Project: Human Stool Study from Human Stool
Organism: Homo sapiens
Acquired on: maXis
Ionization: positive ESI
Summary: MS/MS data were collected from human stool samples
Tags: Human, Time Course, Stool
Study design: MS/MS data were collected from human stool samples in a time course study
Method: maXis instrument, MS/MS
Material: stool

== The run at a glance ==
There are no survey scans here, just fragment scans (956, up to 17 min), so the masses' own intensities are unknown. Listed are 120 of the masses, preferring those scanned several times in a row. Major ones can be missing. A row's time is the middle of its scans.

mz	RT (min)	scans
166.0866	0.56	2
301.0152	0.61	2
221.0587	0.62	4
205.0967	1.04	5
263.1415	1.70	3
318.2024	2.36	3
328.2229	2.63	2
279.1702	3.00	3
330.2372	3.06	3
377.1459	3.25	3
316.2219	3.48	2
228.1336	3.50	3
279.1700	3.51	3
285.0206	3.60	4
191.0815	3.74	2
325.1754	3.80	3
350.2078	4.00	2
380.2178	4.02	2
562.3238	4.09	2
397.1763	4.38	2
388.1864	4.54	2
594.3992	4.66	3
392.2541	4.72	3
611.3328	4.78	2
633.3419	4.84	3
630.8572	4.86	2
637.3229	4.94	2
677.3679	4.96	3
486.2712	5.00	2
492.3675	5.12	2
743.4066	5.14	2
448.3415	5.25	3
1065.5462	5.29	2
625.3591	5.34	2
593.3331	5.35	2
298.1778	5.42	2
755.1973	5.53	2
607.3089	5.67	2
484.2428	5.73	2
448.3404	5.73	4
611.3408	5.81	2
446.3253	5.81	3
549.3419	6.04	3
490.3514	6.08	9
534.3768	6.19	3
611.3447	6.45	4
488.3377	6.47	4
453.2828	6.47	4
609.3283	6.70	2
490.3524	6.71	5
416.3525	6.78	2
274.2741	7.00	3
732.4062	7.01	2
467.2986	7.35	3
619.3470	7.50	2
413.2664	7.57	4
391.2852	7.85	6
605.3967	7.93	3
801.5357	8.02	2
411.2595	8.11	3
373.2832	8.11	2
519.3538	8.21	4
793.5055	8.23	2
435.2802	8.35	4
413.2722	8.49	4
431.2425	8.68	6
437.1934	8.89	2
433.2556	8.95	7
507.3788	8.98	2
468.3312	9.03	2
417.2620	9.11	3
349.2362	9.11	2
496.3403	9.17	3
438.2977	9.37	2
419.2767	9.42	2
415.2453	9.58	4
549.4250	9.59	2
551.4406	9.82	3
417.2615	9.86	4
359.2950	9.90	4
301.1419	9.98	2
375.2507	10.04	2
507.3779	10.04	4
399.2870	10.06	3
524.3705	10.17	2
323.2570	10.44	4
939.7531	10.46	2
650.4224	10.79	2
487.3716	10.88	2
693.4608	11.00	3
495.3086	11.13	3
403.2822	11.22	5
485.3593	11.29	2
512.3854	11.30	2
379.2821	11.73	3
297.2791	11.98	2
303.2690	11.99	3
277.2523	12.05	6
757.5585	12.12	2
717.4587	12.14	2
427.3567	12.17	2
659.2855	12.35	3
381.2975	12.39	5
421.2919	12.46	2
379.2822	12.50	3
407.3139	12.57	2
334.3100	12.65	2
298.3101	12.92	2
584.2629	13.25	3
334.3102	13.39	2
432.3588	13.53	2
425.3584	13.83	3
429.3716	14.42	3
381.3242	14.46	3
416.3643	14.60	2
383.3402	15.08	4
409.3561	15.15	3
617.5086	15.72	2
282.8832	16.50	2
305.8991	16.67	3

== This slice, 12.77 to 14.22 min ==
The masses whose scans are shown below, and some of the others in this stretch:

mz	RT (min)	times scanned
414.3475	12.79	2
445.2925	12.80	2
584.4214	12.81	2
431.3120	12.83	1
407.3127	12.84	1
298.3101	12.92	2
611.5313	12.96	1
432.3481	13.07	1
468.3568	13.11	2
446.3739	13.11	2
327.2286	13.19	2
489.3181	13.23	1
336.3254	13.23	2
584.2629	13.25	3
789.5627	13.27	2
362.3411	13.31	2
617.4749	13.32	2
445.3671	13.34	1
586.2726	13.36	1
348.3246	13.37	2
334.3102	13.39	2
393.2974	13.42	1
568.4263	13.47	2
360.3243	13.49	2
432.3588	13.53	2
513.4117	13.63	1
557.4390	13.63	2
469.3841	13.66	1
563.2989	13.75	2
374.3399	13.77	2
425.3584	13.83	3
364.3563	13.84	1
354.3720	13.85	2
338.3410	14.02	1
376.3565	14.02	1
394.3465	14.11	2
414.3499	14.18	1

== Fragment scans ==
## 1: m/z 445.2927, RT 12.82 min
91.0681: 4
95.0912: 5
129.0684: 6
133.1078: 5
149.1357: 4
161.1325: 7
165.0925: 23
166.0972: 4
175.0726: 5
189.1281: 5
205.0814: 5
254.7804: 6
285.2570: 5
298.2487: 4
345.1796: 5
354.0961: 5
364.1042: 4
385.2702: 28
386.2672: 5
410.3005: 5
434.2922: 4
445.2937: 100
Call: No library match. No formula scored well. Neutral losses: C2H4O2 to 385.2702.

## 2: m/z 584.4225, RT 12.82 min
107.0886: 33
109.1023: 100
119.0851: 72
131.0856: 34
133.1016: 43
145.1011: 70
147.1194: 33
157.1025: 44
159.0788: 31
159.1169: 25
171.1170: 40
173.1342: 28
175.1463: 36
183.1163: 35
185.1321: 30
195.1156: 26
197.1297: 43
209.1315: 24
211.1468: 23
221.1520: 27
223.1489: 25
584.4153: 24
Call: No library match. No formula scored well. Fragments with one fitting formula: 109.1023 C8H13+.

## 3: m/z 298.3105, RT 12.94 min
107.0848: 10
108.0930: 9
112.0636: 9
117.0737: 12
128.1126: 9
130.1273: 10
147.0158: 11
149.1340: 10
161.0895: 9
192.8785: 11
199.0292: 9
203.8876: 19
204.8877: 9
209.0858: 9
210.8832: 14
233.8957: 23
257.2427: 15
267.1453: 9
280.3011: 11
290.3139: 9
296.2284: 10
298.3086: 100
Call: Tentative composition C19H40NO+.

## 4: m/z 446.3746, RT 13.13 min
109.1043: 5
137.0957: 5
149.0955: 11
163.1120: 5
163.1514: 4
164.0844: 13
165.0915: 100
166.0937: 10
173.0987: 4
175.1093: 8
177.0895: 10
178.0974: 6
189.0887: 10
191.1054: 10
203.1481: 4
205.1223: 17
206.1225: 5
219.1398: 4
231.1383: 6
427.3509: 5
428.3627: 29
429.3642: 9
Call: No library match. Ranked ion formulas (unconfirmed): C27H48N3O2+, score 0.81; C25H53NO3P+, score 0.13. Top candidate: [M+H]+ of C27H47N3O2. Neutral losses: H2O to 428.3627.

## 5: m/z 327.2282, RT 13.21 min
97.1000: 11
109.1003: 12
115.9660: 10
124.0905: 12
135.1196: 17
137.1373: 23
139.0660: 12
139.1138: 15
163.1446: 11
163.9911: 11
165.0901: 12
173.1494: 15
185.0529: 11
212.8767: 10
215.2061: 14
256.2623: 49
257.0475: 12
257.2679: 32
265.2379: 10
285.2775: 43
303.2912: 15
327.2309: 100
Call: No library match. No formula scored well. Fragments with one fitting formula: 139.1138 C9H15O+, 97.1000 C7H13+.

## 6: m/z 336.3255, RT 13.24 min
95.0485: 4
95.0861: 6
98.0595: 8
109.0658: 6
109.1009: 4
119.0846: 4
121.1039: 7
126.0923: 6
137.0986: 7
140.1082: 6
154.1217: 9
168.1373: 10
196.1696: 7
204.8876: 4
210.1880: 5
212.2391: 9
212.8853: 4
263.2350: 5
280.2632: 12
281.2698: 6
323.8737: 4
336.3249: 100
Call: Tentative composition C22H42NO+.

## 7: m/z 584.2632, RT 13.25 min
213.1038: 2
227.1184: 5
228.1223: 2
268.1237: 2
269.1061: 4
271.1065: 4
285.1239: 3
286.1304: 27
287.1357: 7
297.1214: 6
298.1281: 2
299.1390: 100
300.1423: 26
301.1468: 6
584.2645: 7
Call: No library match. Ranked ion formulas (unconfirmed): C35H38NO7+, score 0.11.

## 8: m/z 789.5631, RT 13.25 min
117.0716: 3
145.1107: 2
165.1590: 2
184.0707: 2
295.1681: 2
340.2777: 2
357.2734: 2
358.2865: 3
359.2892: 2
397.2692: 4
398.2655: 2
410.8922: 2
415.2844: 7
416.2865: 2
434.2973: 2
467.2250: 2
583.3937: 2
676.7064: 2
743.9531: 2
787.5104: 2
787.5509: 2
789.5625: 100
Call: [M+Na]+ of C48H78O7; probably CC(CCC(=O)O)C1CCC2C3C(O)CC4CC(OC(=O)CCC(C)C5CCC6C7CCC8CC(O)CCC8(C)C7CC(O)C56C)CCC4(C)C3CCC12C or a near isomer. Likely class: Steroids and steroid derivatives. This scan alone may not settle the call.
Structure candidates for C48H78O7 [M+Na]+, most likely first:
- CC(CCC(=O)O)C1CCC2C3C(O)CC4CC(OC(=O)CCC(C)C5CCC6C7CCC8CC(O)CCC8(C)C7CC(O)C56C)CCC4(C)C3CCC12C 0.13
- CC(CCC(=O)OC1CCC2(C)C(CCC3C2CC(O)C2(C)C(C(C)CCC(=O)O)CCC32)C1)C1CCC2C3CCC4CC(O)CCC4(C)C3CC(O)C12C 0.07
- CC(CCC(=O)OC1CCC2(C)C(C1)CC(O)C1C2CCC2(C)C(C(C)CCC(=O)O)CCC12)C1CCC2C3C(O)CC4CC(O)CCC4(C)C3CCC12C 0.05
- CC(CCC(=O)OC1CC2CC(O)CCC2(C)C2CCC3(C)C(C(C)CCC(=O)O)CCC3C12)C1CCC2C3C(O)CC4CC(O)CCC4(C)C3CCC12C 0.03
- not listed 0.72

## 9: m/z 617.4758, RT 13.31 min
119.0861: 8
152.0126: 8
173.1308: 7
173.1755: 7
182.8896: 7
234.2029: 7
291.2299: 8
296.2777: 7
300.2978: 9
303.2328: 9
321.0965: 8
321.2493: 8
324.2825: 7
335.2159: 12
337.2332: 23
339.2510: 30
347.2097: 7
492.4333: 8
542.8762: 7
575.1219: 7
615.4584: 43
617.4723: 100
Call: Tentative composition C36H66NaO6+. This scan alone may not settle the call.

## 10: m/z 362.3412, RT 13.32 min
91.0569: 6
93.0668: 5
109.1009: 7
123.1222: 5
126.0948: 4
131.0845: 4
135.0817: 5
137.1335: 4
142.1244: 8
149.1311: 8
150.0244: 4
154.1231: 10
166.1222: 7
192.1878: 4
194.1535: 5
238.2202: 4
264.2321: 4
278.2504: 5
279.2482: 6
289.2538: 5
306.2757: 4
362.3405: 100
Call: A weak lead: FA 20:3 amide of isobutylamine, C24H43NO, [M+H]+. This scan alone may not settle the call.

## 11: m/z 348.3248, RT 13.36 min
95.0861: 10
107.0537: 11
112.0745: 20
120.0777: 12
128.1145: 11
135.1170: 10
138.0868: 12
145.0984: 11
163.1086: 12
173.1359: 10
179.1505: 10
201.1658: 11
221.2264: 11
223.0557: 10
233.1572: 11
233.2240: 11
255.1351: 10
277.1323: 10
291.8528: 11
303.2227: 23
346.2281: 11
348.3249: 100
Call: Tentative composition C23H42NO+. This scan alone may not settle the call. Some main peaks are unassigned, so the spectrum may be mixed.

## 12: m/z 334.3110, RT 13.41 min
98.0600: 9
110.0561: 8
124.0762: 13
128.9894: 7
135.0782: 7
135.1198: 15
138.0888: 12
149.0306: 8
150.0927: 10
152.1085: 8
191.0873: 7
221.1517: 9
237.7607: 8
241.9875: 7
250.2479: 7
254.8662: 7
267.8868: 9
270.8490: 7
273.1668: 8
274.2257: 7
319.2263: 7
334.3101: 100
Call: Tentative composition C22H40NO+. This scan alone may not settle the call.

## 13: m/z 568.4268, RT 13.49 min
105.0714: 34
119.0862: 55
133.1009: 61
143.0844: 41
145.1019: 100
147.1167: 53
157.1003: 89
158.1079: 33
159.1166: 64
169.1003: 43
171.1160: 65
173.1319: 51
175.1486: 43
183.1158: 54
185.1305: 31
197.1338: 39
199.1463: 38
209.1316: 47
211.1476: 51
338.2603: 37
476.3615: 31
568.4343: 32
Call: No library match. Ranked ion formulas (unconfirmed): C36H59NO2P+, score 0.09.

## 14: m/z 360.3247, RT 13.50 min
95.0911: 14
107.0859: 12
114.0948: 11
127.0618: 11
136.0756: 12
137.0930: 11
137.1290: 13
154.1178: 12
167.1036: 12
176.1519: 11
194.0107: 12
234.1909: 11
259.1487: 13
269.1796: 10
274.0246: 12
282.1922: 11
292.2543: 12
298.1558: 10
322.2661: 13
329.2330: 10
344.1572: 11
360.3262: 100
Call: The ion is C22H43NNaO+. Another ion of the same compound would help confirm this.

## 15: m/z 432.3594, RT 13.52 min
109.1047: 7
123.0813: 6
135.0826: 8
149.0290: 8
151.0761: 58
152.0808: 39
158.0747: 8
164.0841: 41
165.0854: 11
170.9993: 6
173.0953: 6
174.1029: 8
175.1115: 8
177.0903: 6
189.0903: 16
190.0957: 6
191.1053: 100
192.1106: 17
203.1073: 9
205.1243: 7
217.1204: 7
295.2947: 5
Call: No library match. Ranked ion formulas (unconfirmed): C26H46N3O2+, score 0.17.

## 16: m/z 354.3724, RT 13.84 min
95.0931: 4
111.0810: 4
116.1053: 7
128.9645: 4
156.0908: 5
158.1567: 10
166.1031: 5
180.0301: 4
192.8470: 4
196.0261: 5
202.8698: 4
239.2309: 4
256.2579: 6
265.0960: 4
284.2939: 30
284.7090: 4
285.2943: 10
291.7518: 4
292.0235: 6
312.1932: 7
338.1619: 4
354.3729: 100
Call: Tentative composition C23H48NO+. This scan alone may not settle the call.

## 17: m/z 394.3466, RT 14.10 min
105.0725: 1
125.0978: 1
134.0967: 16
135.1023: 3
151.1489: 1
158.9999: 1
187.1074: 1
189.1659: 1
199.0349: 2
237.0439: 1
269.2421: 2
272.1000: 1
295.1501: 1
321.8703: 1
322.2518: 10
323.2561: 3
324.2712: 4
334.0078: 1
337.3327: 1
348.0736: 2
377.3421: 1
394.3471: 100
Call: Fragments: 324.2712 C23H34N+, 322.2518 C23H32N+, 189.1659 C14H21+, 151.1489 C11H19+, 134.0967 C9H12N+. [M+H]+ of C28H43N; best candidate, uncertain: DODPA, CC(C)(C)CC(C)(C)c1ccc(Nc2ccc(C(C)(C)CC(C)(C)C)cc2)cc1. Likely class: Benzene and substituted derivatives.
Structure candidates for C28H43N [M+H]+, most likely first:
- DODPA, CC(C)(C)CC(C)(C)c1ccc(Nc2ccc(C(C)(C)CC(C)(C)C)cc2)cc1 0.51
- CCC(C)CC(C)(C)c1ccc(Nc2ccc(C(C)(C)CC(C)(C)C)cc2)cc1 0.05
- not listed 0.44

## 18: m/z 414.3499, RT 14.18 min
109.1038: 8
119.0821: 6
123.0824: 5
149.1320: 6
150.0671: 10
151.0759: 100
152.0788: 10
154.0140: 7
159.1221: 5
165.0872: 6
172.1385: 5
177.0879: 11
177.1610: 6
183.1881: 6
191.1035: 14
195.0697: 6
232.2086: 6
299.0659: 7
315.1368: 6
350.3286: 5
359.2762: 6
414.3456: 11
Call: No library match. Ranked ion formulas (unconfirmed): C26H44N3O+, score 0.14. Fragments with one fitting formula: 123.0824 C8H11O+.

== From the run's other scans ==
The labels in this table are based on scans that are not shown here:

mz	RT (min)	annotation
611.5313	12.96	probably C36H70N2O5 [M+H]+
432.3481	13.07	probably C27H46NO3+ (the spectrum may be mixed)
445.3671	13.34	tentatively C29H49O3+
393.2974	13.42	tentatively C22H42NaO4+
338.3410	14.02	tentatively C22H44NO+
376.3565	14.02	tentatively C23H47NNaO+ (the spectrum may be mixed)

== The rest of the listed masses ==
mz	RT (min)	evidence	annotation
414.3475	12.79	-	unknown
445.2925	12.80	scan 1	unknown
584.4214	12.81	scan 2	unknown
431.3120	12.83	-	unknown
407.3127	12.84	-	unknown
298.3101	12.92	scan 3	tentatively C19H40NO+
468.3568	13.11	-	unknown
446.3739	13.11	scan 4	unknown
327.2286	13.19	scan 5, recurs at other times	unknown (perhaps background, or a peak's tail)
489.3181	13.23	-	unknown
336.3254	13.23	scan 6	tentatively C22H42NO+
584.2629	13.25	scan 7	unknown
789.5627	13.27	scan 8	likely CC(CCC(=O)O)C1CCC2C3C(O)CC4CC(OC(=O)CCC(C)C5CCC6C7CCC8CC(O)CCC8(C)C7CC(O)C56C)CCC4(C)C3CCC12C or an isomer, C48H78O7 [M+Na]+
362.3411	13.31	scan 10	tentatively FA 20:3 amide of isobutylamine, C24H43NO [M+H]+
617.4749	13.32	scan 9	tentatively C36H66NaO6+
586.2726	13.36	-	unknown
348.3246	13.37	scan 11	tentatively C23H42NO+ (the spectrum may be mixed)
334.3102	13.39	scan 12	tentatively C22H40NO+
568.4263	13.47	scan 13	unknown
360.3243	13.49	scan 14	probably C22H43NNaO+
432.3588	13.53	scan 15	unknown
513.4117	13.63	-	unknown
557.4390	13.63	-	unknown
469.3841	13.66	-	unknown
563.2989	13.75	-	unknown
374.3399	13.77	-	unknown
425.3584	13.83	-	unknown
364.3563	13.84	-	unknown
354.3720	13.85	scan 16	tentatively C23H48NO+
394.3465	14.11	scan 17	tentatively DODPA, C28H43N [M+H]+, usually a lab contaminant
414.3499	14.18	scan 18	unknown